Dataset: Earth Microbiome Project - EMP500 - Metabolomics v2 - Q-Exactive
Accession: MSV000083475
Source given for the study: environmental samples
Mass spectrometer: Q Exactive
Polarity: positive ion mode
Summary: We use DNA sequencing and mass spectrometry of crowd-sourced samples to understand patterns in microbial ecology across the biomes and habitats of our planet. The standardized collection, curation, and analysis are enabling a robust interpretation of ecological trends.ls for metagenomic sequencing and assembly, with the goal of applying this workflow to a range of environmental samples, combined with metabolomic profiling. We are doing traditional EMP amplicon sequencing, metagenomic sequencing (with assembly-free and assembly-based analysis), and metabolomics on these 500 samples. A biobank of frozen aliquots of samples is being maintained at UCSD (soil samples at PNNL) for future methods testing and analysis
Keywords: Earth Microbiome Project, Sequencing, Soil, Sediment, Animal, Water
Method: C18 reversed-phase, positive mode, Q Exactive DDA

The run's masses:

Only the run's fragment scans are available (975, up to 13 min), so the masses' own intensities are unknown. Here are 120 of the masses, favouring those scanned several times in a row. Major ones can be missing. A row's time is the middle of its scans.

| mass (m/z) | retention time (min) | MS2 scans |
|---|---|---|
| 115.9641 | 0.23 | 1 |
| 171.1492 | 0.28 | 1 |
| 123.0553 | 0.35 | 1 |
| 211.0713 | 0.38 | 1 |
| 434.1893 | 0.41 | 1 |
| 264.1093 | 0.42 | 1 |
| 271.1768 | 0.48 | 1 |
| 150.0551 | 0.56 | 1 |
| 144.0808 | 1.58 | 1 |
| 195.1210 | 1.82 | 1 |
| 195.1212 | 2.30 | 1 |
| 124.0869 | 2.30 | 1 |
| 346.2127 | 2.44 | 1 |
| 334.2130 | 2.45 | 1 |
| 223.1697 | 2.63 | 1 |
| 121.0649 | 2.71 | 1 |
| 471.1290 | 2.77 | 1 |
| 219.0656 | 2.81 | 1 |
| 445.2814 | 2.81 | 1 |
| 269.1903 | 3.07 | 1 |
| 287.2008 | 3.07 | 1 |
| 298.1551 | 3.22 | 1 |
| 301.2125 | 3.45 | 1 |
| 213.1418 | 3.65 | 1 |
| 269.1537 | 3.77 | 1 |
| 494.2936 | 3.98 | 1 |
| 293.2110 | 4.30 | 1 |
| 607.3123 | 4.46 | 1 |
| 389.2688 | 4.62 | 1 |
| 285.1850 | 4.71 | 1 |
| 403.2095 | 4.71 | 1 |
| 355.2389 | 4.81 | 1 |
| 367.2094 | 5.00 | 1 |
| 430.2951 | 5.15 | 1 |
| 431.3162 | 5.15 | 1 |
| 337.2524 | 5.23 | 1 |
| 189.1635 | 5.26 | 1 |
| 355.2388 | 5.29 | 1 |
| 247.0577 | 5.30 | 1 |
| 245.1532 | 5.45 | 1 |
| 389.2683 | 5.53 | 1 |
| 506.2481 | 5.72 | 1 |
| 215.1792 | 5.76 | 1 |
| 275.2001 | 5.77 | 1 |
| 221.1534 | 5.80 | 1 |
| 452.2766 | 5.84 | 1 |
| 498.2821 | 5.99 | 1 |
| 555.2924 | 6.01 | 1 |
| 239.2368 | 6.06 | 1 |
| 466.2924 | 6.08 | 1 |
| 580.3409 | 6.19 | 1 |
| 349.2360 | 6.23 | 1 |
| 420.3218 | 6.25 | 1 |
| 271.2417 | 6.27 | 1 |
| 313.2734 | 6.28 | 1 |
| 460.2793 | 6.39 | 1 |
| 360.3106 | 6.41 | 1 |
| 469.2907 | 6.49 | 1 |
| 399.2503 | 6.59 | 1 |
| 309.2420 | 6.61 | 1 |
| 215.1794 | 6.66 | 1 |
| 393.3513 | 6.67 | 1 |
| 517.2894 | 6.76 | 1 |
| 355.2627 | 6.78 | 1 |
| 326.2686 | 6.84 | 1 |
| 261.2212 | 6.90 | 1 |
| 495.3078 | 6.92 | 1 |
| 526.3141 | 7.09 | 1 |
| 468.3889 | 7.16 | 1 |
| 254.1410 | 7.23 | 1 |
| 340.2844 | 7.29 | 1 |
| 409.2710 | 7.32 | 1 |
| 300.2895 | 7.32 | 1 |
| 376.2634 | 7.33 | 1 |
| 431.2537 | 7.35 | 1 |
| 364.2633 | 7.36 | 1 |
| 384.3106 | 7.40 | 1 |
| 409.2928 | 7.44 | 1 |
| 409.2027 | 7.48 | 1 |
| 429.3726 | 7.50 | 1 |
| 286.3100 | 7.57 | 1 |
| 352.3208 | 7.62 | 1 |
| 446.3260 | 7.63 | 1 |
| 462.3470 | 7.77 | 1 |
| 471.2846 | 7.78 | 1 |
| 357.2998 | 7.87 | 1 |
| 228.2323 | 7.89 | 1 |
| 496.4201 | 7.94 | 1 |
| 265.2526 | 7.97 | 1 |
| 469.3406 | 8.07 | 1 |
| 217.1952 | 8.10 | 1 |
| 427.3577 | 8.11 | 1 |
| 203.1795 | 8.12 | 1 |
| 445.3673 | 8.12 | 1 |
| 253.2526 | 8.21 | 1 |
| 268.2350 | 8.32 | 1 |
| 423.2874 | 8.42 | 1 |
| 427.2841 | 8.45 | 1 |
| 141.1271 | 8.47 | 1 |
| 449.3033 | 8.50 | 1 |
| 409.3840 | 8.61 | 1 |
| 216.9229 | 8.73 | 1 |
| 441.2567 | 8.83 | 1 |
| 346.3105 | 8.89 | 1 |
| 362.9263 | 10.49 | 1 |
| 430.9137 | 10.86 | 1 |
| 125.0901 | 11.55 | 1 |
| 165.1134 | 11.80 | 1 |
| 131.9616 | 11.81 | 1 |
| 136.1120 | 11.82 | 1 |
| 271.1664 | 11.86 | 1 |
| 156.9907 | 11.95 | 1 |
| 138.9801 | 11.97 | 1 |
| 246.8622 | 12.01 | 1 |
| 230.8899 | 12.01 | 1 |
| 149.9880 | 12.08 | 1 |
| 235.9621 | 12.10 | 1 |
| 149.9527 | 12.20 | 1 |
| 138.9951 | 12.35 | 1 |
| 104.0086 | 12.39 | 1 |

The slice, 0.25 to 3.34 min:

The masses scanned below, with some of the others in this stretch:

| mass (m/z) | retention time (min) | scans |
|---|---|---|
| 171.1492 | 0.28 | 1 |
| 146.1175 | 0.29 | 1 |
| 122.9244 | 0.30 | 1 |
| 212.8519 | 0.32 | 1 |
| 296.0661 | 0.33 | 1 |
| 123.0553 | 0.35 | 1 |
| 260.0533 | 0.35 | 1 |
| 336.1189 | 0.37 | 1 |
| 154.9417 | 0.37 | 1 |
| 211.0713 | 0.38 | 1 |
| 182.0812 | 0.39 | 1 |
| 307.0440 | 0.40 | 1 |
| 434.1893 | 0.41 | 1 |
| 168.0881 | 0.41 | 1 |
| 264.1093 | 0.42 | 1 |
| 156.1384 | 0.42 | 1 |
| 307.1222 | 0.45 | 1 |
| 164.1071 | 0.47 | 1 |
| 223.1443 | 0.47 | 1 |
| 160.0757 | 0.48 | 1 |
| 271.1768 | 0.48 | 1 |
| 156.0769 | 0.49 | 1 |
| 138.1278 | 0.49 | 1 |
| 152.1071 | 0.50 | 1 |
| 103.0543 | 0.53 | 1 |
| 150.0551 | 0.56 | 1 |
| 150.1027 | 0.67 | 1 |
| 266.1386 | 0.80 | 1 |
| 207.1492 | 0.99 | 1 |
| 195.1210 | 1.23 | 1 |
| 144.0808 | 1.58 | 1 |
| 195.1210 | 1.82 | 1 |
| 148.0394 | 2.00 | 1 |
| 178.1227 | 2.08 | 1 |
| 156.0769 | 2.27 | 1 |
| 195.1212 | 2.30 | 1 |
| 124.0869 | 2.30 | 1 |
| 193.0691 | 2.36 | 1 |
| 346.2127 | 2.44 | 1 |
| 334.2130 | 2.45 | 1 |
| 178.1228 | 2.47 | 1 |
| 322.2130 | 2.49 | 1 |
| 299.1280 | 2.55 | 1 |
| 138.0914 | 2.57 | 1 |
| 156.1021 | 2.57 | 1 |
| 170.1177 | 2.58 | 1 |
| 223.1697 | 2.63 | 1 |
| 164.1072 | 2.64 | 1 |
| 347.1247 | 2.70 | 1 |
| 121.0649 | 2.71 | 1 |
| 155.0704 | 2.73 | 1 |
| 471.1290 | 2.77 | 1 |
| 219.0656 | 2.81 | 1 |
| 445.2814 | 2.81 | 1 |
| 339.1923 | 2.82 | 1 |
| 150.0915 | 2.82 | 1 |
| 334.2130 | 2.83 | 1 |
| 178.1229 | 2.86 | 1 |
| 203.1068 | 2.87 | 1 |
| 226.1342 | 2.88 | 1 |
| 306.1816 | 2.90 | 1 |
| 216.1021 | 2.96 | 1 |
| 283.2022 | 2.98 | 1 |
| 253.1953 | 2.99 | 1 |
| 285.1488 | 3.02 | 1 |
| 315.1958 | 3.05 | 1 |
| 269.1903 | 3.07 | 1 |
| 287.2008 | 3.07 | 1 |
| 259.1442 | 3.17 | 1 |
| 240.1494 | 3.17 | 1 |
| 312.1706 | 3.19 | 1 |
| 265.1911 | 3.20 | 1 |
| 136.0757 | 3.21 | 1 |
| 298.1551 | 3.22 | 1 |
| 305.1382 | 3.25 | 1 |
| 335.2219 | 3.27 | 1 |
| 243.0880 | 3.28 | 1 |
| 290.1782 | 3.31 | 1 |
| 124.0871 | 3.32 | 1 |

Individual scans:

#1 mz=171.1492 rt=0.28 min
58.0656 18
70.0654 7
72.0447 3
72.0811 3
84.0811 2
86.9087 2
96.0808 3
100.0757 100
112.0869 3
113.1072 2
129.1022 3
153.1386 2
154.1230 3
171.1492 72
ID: The ion is C9H19N2O+. Confidence 0.99.
Peaks: m/z 171.1492 precursor | m/z 100.0757 C5H10NO+ (loss of C4H9N) | m/z 70.0654 C4H8N+ | m/z 58.0656 C3H8N+

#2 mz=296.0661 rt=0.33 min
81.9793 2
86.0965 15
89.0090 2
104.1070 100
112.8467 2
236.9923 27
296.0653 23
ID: C8H20NO6P, seen as [M+K]+; assigned to Glycero-3-phosphocholine, C[N+](C)(C)CCOP(=O)([O-])OCC(O)CO. Confidence 0.95. Class: Glycerophospholipids.
Peaks: m/z 296.0653 precursor | m/z 236.9923 C5H11KO6P+ (loss of C3H9N) | m/z 104.1070 C5H14NO+ choline | m/z 86.0965 C5H12N+
Chance of each structure for C8H20NO6P [M+K]+: Glycero-3-phosphocholine, C[N+](C)(C)CCOP(=O)([O-])OCC(O)CO (0.95) | none of these (0.05)

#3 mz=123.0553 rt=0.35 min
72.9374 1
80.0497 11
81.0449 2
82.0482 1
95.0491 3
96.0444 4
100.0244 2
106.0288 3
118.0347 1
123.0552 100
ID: C6H6N2O, seen as [M+H]+; assigned to Nicotinamide, NC(=O)c1cccnc1. Confidence 0.91. Class: Pyridines and derivatives.
Peaks: m/z 123.0552 precursor | m/z 106.0288 C6H4NO+ (loss of NH3) | m/z 96.0444 C5H6NO+ (loss of HCN) | m/z 81.0449 C4H5N2+ (loss of C2H2O) | m/z 80.0497 C5H6N+ (loss of HNCO)
Chance of each structure for C6H6N2O [M+H]+: Nicotinamide, NC(=O)c1cccnc1 (0.91) | none of these (0.09)

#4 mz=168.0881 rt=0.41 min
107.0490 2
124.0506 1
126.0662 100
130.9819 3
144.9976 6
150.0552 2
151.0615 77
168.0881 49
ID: C6H10N5O+; most likely C6H9N5O as [M+H]+. No structure assigned. Confidence 0.99. Class: Diazines.
Peaks: m/z 168.0881 precursor | m/z 151.0615 C6H7N4O+ (loss of NH3) | m/z 126.0662 C5H8N3O+ (loss of CH2N2)

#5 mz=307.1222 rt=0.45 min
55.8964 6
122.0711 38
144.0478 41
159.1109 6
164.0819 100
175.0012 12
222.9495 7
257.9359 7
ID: C14H19N4O2S+; most likely C14H19N4O2S as [M]+. No structure assigned. Confidence 0.97. Class: Diazines.
Peaks: m/z 164.0819 C8H10N3O+ | m/z 144.0478 C6H10NOS+ | m/z 122.0711 C6H8N3+
Chance of each structure for C14H19N4O2S [M]+: CC(=O)Nc1nc(C)ncc1C[n+]1csc(CCO)c1C (in silico) (0.20) | CC(=O)OCCc1sc[n+](Cc2cnc(C)nc2N)c1C (0.09) | CC(=O)Nc1ccc(C[n+]2csc(CCO)c2C)c(N)n1 (0.03) | none of these (0.68)

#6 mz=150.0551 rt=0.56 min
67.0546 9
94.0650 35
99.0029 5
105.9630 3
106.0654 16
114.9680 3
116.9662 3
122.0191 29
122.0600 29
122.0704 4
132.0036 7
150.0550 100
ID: The ion is C8H8NO2+. Confidence 1.00. Class: Pyridines and derivatives.
Peaks: m/z 150.0550 precursor | m/z 122.0600 C7H8NO+ (loss of CO) | m/z 106.0654 C7H8N+ (loss of CO2) | m/z 94.0650 C6H8N+ (loss of C2O2) | m/z 67.0546 C5H7+ (loss of C3HNO2)

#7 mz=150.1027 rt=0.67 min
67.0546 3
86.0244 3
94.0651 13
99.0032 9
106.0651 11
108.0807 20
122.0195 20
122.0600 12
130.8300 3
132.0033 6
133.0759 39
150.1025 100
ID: C8H12N3+; most likely C8H11N3 as [M+H]+. No structure assigned. Confidence 0.87.
Peaks: m/z 150.1025 precursor | m/z 133.0759 C8H9N2+ (loss of NH3) | m/z 108.0807 C7H10N+ (loss of CH2N2) | m/z 106.0651 C7H8N+ (loss of CH4N2) | m/z 94.0651 C6H8N+ (loss of C2H4N2) | m/z 67.0546 C5H7+ (loss of C3H5N3)
Chance of each structure for C8H11N3 [M+H]+: 3-pyridin-2-ylpropanimidamide, N=C(N)CCc1ccccn1 (0.11) | none of these (0.89)

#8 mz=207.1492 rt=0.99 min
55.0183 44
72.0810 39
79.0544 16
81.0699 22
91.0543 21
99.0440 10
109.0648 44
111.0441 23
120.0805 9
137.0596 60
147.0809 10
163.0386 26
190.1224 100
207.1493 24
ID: C12H19N2O+; most likely C12H18N2O as [M+H]+. No structure assigned. Confidence 0.99. Class: Benzene and substituted derivatives.
Peaks: m/z 207.1493 precursor | m/z 190.1224 C12H16NO+ (loss of NH3) | m/z 147.0809 C10H11O+ (loss of C2H8N2) | m/z 120.0805 C8H10N+ (loss of C4H9NO) | m/z 109.0648 C7H9O+ (loss of C5H10N2) | m/z 91.0543 C7H7+ | m/z 81.0699 C6H9+ | m/z 79.0544 C6H7+ | m/z 72.0810 C4H10N+ | m/z 55.0183 C3H3O+
Chance of each structure for C12H18N2O [M+H]+: N-(4-aminobutyl)-2-phenylacetamide, NCCCCNC(=O)Cc1ccccc1 (in silico) (0.20) | N-(4-aminobutyl)-4-methylbenzamide, Cc1ccc(C(=O)NCCCCN)cc1 (in silico) (0.03) | none of these (0.77)

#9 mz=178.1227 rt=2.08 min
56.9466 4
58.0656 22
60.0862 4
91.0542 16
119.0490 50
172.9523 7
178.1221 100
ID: The ion is C11H16NO+. Confidence 1.00.
Peaks: m/z 178.1221 precursor | m/z 119.0490 C8H7O+ (loss of C3H9N) | m/z 91.0542 C7H7+ (loss of C4H9NO) | m/z 58.0656 C3H8N+
Chance of each structure for C11H16NO [M]+: (3-formylphenyl)methyl-trimethylazanium, C[N+](C)(C)Cc1cccc(C=O)c1 (0.34) | (2-formylphenyl)methyl-trimethylazanium, C[N+](C)(C)Cc1ccccc1C=O (0.27) | trimethyl(phenacyl)azanium, C[N+](C)(C)CC(=O)c1ccccc1 (0.16) | (4-formylphenyl)methyl-trimethylazanium, C[N+](C)(C)Cc1ccc(C=O)cc1 (0.04) | none of these (0.19)

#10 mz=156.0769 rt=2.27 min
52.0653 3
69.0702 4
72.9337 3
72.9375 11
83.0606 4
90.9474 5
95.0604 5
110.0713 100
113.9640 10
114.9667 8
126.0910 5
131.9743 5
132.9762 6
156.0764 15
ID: [M+H]+ of C6H9N3O2, probably histidine, NC(Cc1c[nH]cn1)C(=O)O. Confidence 0.88. Class: Carboxylic acids and derivatives.
Peaks: m/z 156.0764 precursor | m/z 110.0713 C5H8N3+ histidine immonium | m/z 95.0604 C5H7N2+ (loss of CH3NO2) | m/z 83.0606 C4H7N2+ (loss of C2H3NO2)
Chance of each structure for C6H9N3O2 [M+H]+: histidine, NC(Cc1c[nH]cn1)C(=O)O (0.88) | none of these (0.12)

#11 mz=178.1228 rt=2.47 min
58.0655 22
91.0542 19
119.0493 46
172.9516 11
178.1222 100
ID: The ion is C11H16NO+. Confidence 1.00.
Peaks: m/z 178.1222 precursor | m/z 119.0493 C8H7O+ (loss of C3H9N) | m/z 91.0542 C7H7+ (loss of C4H9NO) | m/z 58.0655 C3H8N+
Chance of each structure for C11H16NO [M]+: (3-formylphenyl)methyl-trimethylazanium, C[N+](C)(C)Cc1cccc(C=O)c1 (0.34) | (2-formylphenyl)methyl-trimethylazanium, C[N+](C)(C)Cc1ccccc1C=O (0.27) | trimethyl(phenacyl)azanium, C[N+](C)(C)CC(=O)c1ccccc1 (0.16) | (4-formylphenyl)methyl-trimethylazanium, C[N+](C)(C)Cc1ccc(C=O)cc1 (0.04) | none of these (0.19)

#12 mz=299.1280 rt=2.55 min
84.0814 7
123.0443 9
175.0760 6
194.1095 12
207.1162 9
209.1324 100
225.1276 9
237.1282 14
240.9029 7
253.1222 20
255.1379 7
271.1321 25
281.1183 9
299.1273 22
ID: The ion is C18H19O4+. Confidence 1.00.
Peaks: m/z 299.1273 precursor | m/z 271.1321 C17H19O3+ (loss of CO) | m/z 255.1379 C17H19O2+ (loss of CO2) | m/z 253.1222 C17H17O2+ (loss of CH2O2) | m/z 237.1282 C17H17O+ (loss of CH2O3) | m/z 225.1276 C16H17O+ (loss of C2H2O3) | m/z 209.1324 C16H17+ (loss of C2H2O4) | m/z 207.1162 C16H15+ (loss of C2H4O4) | m/z 194.1095 C15H14+• | m/z 175.0760 C11H11O2+ | m/z 123.0443 C7H7O2+
Chance of each structure for C18H18O4 [M+H]+: Cc1ccc2c3c1C1OC4C5OC(=O)C(CC2)(C4C)C3(O)C15 (0.13) | C=CC1OC(=O)C=C2C1=CC1OC(=O)C3(C)C=CCC2(C)C13 (in silico) (0.07) | none of these (0.80)

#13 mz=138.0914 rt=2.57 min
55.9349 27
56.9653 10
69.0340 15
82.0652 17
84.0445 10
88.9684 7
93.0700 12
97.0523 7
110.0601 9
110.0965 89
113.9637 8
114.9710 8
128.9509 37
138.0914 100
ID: The ion is C8H12NO+. Confidence 0.99.
Peaks: m/z 138.0914 precursor | m/z 110.0965 C7H12N+ (loss of CO) | m/z 110.0601 C6H8NO+ (loss of C2H4) | m/z 93.0700 C7H9+ (loss of CH3NO) | m/z 84.0445 C4H6NO+ (loss of C4H6) | m/z 82.0652 C5H8N+ (loss of C3H4O) | m/z 69.0340 C4H5O+ (loss of C4H7N)

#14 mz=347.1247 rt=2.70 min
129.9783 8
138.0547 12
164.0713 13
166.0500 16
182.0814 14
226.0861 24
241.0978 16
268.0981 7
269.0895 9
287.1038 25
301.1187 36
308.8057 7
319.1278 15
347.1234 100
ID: Best ion formula, uncertain: C17H19N2O6+. Confidence 0.57.
Peaks: m/z 347.1234 precursor | m/z 319.1278 C16H19N2O5+ (loss of CO) | m/z 301.1187 C16H17N2O4+ (loss of CH2O2) | m/z 269.0895 C12H15NO6+• | m/z 241.0978 C14H13N2O2+ | m/z 226.0861 C14H12NO2+ | m/z 182.0814 C9H12NO3+ | m/z 166.0500 C8H8NO3+ | m/z 164.0713 C9H10NO2+ | m/z 138.0547 C7H8NO2+
Chance of each structure for C17H18N2O6 [M+H]+: O=Cc1cc(CCC(=O)O)c(Cc2[nH]c(C=O)cc2CCC(=O)O)[nH]1 (0.13) | none of these (0.87)

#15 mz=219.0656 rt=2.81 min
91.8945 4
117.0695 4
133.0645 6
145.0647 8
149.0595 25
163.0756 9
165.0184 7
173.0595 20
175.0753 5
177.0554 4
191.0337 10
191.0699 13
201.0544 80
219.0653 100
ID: C12H11O4+; most likely C12H10O4 as [M+H]+. No structure assigned. Confidence 0.73.
Peaks: m/z 219.0653 precursor | m/z 201.0544 C12H9O3+ (loss of H2O) | m/z 191.0699 C11H11O3+ (loss of CO) | m/z 191.0337 C10H7O4+ (loss of C2H4) | m/z 177.0554 C10H9O3+ (loss of C2H2O) | m/z 175.0753 C11H11O2+ (loss of CO2) | m/z 173.0595 C11H9O2+ (loss of CH2O2) | m/z 165.0184 C8H5O4+ (loss of C4H6) | m/z 163.0756 C10H11O2+ (loss of C2O2) | m/z 149.0595 C9H9O2+ (loss of C3H2O2) | m/z 145.0647 C10H9O+ (loss of C2H2O3) | m/z 133.0645 C9H9O+ (loss of C3H2O3) | m/z 117.0695 C9H9+

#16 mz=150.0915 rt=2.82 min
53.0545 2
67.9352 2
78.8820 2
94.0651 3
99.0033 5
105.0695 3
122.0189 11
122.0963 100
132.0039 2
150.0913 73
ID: The ion is C9H12NO+. Confidence 0.99.
Peaks: m/z 150.0913 precursor | m/z 122.0963 C8H12N+ (loss of CO)

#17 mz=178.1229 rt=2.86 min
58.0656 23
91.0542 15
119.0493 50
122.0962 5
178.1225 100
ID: The ion is C11H16NO+. Confidence 1.00. Class: Benzene and substituted derivatives.
Peaks: m/z 178.1225 precursor | m/z 122.0962 C8H12N+ (loss of C3H4O) | m/z 119.0493 C8H7O+ (loss of C3H9N) | m/z 91.0542 C7H7+ (loss of C4H9NO) | m/z 58.0656 C3H8N+
Chance of each structure for C11H16NO [M]+: (3-formylphenyl)methyl-trimethylazanium, C[N+](C)(C)Cc1cccc(C=O)c1 (0.34) | (2-formylphenyl)methyl-trimethylazanium, C[N+](C)(C)Cc1ccccc1C=O (0.27) | trimethyl(phenacyl)azanium, C[N+](C)(C)CC(=O)c1ccccc1 (0.16) | (4-formylphenyl)methyl-trimethylazanium, C[N+](C)(C)Cc1ccc(C=O)cc1 (0.04) | none of these (0.19)

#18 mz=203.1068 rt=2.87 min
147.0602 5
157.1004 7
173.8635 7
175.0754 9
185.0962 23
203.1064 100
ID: C13H15O2+; most likely C13H14O2 as [M+H]+. No structure assigned. Confidence 0.72.
Peaks: m/z 203.1064 precursor | m/z 185.0962 C13H13O+ (loss of H2O) | m/z 175.0754 C11H11O2+ (loss of C2H4) | m/z 157.1004 C12H13+ (loss of CH2O2)

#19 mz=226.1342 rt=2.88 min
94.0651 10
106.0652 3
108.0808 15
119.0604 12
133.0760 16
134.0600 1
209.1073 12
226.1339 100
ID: C14H16N3+; most likely C14H15N3 as [M+H]+. No structure assigned. Confidence 0.98.
Peaks: m/z 226.1339 precursor | m/z 209.1073 C14H13N2+ (loss of NH3) | m/z 133.0760 C8H9N2+ (loss of C6H7N) | m/z 119.0604 C7H7N2+ | m/z 108.0808 C7H10N+ | m/z 106.0652 C7H8N+ | m/z 94.0651 C6H8N+
Chance of each structure for C14H15N3 [M+H]+: Cyprodinil, Cc1cc(C2CC2)nc(Nc2ccccc2)n1 (0.46) | none of these (0.54)

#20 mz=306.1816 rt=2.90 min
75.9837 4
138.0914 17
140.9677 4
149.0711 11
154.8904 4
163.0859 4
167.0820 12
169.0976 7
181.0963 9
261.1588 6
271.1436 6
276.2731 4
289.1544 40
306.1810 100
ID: Best ion formula, uncertain: C16H24N3O3+. Confidence 0.86.
Peaks: m/z 306.1810 precursor | m/z 289.1544 C16H21N2O3+ (loss of NH3) | m/z 271.1436 C16H19N2O2+ (loss of H2O + NH3) | m/z 261.1588 C15H21N2O2+ (loss of CH3NO) | m/z 181.0963 C9H13N2O2+ | m/z 169.0976 C8H13N2O2+ | m/z 167.0820 C8H11N2O2+ | m/z 163.0859 C9H11N2O+ | m/z 149.0711 C8H9N2O+ | m/z 138.0914 C8H12NO+

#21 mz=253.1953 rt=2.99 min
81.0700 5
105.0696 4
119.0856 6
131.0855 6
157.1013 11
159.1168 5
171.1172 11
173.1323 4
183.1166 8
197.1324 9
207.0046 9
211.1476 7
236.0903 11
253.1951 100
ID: Best ion formula, uncertain: C19H25+. Confidence 0.56.
Peaks: m/z 253.1951 precursor | m/z 211.1476 C16H19+ (loss of C3H6) | m/z 197.1324 C15H17+ (loss of C4H8) | m/z 183.1166 C14H15+ (loss of C5H10) | m/z 173.1323 C13H17+ (loss of C6H8) | m/z 171.1172 C13H15+ (loss of C6H10) | m/z 159.1168 C12H15+ (loss of C7H10) | m/z 157.1013 C12H13+ (loss of C7H12) | m/z 131.0855 C10H11+ | m/z 119.0856 C9H11+ | m/z 105.0696 C8H9+ | m/z 81.0700 C6H9+

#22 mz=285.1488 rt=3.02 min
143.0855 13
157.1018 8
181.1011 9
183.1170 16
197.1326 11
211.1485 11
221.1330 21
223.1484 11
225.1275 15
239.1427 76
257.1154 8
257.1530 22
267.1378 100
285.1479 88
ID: The ion is C18H21O3+. Confidence 1.00.
Peaks: m/z 285.1479 precursor | m/z 267.1378 C18H19O2+ (loss of H2O) | m/z 257.1530 C17H21O2+ (loss of CO) | m/z 239.1427 C17H19O+ (loss of CH2O2) | m/z 225.1275 C16H17O+ (loss of C2H4O2) | m/z 223.1484 C17H19+ (loss of CH2O3) | m/z 221.1330 C17H17+ (loss of CH2O2 + H2O) | m/z 211.1485 C16H19+ (loss of C2H2O3) | m/z 197.1326 C15H17+ (loss of C3H4O3) | m/z 183.1170 C14H15+ | m/z 181.1011 C14H13+ | m/z 157.1018 C12H13+ | m/z 143.0855 C11H11+

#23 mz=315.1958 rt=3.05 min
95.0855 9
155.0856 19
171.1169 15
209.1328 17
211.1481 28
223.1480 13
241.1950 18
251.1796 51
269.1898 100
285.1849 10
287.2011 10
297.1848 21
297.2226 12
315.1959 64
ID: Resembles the [M+H]+ spectrum of 7beta,18-Dihydroxykaurenolide (C=C1CC23CC1CCC2C1(C)CCCC2(CO)C(=O)OC(C21)C3O, m/z 333.2060); the precursor differs by -H2O. That gives C20H27O3+. The link is tentative.
Peaks: m/z 315.1959 precursor | m/z 297.1848 C20H25O2+ (loss of H2O) | m/z 287.2011 C19H27O2+ (loss of CO) | m/z 269.1898 C19H25O+ (loss of CH2O2) | m/z 251.1796 C19H23+ (loss of CH2O2 + H2O) | m/z 241.1950 C18H25+ (loss of C2H2O3) | m/z 223.1480 C17H19+ (loss of C3H8O3) | m/z 211.1481 C16H19+ | m/z 209.1328 C16H17+ | m/z 171.1169 C13H15+ | m/z 155.0856 C12H11+ | m/z 95.0855 C7H11+

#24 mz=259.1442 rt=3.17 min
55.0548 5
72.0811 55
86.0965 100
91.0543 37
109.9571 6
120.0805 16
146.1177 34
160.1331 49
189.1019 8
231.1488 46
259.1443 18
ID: Best ion formula, uncertain: C15H19N2O2+. This ion alone may not settle the call. Confidence 0.51.
Peaks: m/z 259.1443 precursor | m/z 231.1488 C14H19N2O+ (loss of CO) | m/z 189.1019 C11H13N2O+ (loss of C4H6O) | m/z 120.0805 C8H10N+ | m/z 91.0543 C7H7+ | m/z 86.0965 C5H12N+ | m/z 72.0811 C4H10N+ | m/z 55.0548 C4H7+

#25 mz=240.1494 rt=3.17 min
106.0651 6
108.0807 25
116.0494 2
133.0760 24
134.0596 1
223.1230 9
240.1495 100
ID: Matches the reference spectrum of Ditolylguanidine. Formula C15H17N3, ion [M+H]+, structure Cc1ccccc1N=C(N)Nc1ccccc1C. Compound class: Benzene and substituted derivatives.
Peaks: m/z 240.1495 precursor | m/z 223.1230 C15H15N2+ (loss of NH3) | m/z 133.0760 C8H9N2+ | m/z 116.0494 C8H6N+ | m/z 108.0807 C7H10N+ | m/z 106.0651 C7H8N+

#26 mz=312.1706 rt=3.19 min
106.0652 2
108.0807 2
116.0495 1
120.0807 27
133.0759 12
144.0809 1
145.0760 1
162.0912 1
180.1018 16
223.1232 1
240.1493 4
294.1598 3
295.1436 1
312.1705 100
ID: The ion is C18H22N3O2+. Confidence 1.00. Class: Benzene and substituted derivatives.
Peaks: m/z 312.1705 precursor | m/z 294.1598 C18H20N3O+ (loss of H2O) | m/z 240.1493 C15H18N3+ (loss of C3H4O2) | m/z 223.1232 C15H15N2+ (loss of C3H7NO2) | m/z 180.1018 C10H14NO2+ | m/z 162.0912 C10H12NO+ | m/z 144.0809 C10H10N+ | m/z 133.0759 C8H9N2+ | m/z 120.0807 C8H10N+ | m/z 108.0807 C7H10N+ | m/z 106.0652 C7H8N+

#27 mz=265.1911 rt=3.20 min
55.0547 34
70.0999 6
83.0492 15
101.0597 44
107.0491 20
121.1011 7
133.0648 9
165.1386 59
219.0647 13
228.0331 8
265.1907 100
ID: Best ion formula, uncertain: C15H25N2O2+. Confidence 0.63.
Peaks: m/z 265.1907 precursor | m/z 165.1386 C10H17N2+ | m/z 133.0648 C9H9O+ | m/z 121.1011 C9H13+ | m/z 107.0491 C7H7O+ | m/z 101.0597 C5H9O2+ | m/z 83.0492 C5H7O+ | m/z 55.0547 C4H7+

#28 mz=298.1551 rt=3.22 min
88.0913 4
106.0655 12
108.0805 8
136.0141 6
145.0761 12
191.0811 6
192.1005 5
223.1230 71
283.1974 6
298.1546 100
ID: Best ion formula, uncertain: C17H20N3O2+. Confidence 0.82.
Peaks: m/z 298.1546 precursor | m/z 223.1230 C15H15N2+ (loss of C2H5NO2) | m/z 191.0811 C10H11N2O2+ | m/z 145.0761 C9H9N2+ | m/z 108.0805 C7H10N+ | m/z 106.0655 C7H8N+

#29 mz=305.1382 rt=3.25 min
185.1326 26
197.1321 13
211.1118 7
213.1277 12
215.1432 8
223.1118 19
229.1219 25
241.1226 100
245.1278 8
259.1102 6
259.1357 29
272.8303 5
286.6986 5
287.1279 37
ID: C17H21O5+; most likely C17H20O5 as [M+H]+. No structure assigned. Confidence 0.77.
Peaks: m/z 287.1279 C17H19O4+ (loss of H2O) | m/z 241.1226 C16H17O2+ (loss of CH2O2 + H2O) | m/z 229.1219 C15H17O2+ (loss of C2H4O3) | m/z 223.1118 C16H15O+ | m/z 215.1432 C15H19O+ (loss of C2H2O4) | m/z 213.1277 C15H17O+ (loss of C2H4O4) | m/z 211.1118 C15H15O+ (loss of C2H6O4) | m/z 197.1321 C15H17+ | m/z 185.1326 C14H17+

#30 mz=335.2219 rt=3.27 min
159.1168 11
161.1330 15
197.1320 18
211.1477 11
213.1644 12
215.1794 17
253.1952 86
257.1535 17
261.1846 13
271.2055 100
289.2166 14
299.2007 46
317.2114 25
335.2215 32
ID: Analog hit: 8-hydroxy-4-(propan-2-ylidene)-10-oxatricyclo[7.2.1.01,5]dodecane-8-carboxylic acid | CC(C)=C1CCC23COC(C2)C(O)(C(=O)O)CCC13 | [M+H]+ | delta +68.0626 | +C5H8. Formula C20H30O4, [M+H]+. The scaffold is a hypothesis.
Peaks: m/z 335.2215 precursor | m/z 317.2114 C20H29O3+ (loss of H2O) | m/z 299.2007 C20H27O2+ (loss of 2 H2O) | m/z 289.2166 C19H29O2+ (loss of CH2O2) | m/z 271.2055 C19H27O+ (loss of CH2O2 + H2O) | m/z 253.1952 C19H25+ | m/z 215.1794 C16H23+ | m/z 213.1644 C16H21+ | m/z 161.1330 C12H17+ | m/z 159.1168 C12H15+

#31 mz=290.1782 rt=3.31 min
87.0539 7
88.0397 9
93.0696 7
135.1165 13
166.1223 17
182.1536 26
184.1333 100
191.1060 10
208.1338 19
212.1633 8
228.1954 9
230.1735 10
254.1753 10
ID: The ion is C14H28NO3S+. This scan alone may not settle the call. Confidence 0.94.
Peaks: m/z 254.1753 C14H24NO3+ | m/z 228.1954 C13H26NO2+ (loss of CH2OS) | m/z 208.1338 C12H18NO2+ | m/z 184.1333 C10H18NO2+ | m/z 182.1536 C11H20NO+ | m/z 166.1223 C10H16NO+ | m/z 135.1165 C10H15+ | m/z 93.0696 C7H9+

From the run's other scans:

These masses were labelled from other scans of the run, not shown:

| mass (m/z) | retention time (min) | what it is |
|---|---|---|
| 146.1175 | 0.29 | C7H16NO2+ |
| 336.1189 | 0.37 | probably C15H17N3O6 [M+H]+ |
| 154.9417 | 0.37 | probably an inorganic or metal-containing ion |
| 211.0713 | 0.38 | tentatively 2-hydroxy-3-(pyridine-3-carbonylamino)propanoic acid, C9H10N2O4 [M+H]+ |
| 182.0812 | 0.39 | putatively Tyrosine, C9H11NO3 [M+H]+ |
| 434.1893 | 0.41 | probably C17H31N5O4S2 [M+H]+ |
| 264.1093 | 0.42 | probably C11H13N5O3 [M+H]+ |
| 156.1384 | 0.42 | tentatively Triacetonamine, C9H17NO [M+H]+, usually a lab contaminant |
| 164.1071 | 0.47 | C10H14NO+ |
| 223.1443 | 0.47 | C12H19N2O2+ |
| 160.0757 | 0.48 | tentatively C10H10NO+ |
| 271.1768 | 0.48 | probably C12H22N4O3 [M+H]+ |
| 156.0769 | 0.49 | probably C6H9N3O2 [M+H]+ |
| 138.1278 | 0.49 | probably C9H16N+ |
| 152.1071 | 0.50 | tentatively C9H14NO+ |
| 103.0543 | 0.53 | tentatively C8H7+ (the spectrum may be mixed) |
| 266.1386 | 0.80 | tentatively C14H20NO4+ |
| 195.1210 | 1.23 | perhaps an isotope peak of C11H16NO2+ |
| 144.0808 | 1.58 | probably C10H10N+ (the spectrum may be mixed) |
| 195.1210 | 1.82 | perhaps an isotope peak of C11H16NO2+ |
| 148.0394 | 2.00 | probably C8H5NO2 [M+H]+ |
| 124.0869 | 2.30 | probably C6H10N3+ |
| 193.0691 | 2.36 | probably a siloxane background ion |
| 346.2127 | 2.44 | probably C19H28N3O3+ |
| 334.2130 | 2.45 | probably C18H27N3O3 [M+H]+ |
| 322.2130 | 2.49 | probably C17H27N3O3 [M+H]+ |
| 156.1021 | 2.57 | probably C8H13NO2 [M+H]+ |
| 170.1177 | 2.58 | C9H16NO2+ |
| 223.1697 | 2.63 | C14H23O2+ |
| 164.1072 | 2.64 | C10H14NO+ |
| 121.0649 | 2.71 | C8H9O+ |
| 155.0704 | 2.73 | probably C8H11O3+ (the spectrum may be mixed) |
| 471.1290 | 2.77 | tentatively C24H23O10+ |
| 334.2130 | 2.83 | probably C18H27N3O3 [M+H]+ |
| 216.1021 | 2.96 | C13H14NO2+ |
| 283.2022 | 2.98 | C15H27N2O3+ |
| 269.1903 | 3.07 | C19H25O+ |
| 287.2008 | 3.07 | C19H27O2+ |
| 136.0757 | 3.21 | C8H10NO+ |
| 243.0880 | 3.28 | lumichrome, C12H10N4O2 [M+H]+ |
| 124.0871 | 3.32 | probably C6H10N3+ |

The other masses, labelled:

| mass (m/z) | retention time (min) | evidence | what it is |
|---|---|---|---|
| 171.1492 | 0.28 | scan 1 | C9H19N2O+ |
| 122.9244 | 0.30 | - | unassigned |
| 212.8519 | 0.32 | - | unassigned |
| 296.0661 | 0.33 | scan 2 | Glycero-3-phosphocholine, C8H20NO6P [M+K]+ |
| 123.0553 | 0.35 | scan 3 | Nicotinamide, C6H6N2O [M+H]+ |
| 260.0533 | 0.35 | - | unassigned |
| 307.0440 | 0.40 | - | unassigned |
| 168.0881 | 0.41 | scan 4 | probably C6H9N5O [M+H]+ |
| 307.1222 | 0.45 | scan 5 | probably C14H19N4O2S [M]+ |
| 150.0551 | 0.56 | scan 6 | C8H8NO2+ |
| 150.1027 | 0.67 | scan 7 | probably C8H11N3 [M+H]+ |
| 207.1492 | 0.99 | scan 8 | probably C12H18N2O [M+H]+ |
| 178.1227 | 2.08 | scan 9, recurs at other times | C11H16NO+ (perhaps background, or a peak's tail) |
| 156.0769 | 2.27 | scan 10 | likely histidine, C6H9N3O2 [M+H]+ |
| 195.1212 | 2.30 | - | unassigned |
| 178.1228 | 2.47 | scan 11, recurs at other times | C11H16NO+ (perhaps background, or a peak's tail) |
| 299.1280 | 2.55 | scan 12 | C18H19O4+ |
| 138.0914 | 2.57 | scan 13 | C8H12NO+ |
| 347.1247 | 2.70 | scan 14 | tentatively C17H19N2O6+ |
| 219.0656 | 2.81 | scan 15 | probably C12H10O4 [M+H]+ |
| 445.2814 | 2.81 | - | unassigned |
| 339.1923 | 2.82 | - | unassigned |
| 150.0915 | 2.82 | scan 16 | C9H12NO+ |
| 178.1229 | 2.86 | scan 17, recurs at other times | C11H16NO+ (perhaps background, or a peak's tail) |
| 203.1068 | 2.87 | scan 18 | probably C13H14O2 [M+H]+ |
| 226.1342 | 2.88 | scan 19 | probably C14H15N3 [M+H]+ |
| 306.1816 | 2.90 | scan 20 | tentatively C16H24N3O3+ |
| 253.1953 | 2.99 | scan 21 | tentatively C19H25+ |
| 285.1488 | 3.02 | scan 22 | C18H21O3+ |
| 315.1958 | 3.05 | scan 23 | C20H27O3+ |
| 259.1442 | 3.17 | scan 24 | tentatively C15H19N2O2+ |
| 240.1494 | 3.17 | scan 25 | putatively Ditolylguanidine, C15H17N3 [M+H]+, usually a lab contaminant |
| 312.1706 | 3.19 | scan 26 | C18H22N3O2+ |
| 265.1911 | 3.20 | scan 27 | tentatively C15H25N2O2+ |
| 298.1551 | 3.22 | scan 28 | tentatively C17H20N3O2+ |
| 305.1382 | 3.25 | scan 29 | probably C17H20O5 [M+H]+ |
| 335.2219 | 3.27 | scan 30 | probably C20H30O4 [M+H]+ |
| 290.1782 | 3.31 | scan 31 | probably C14H28NO3S+ |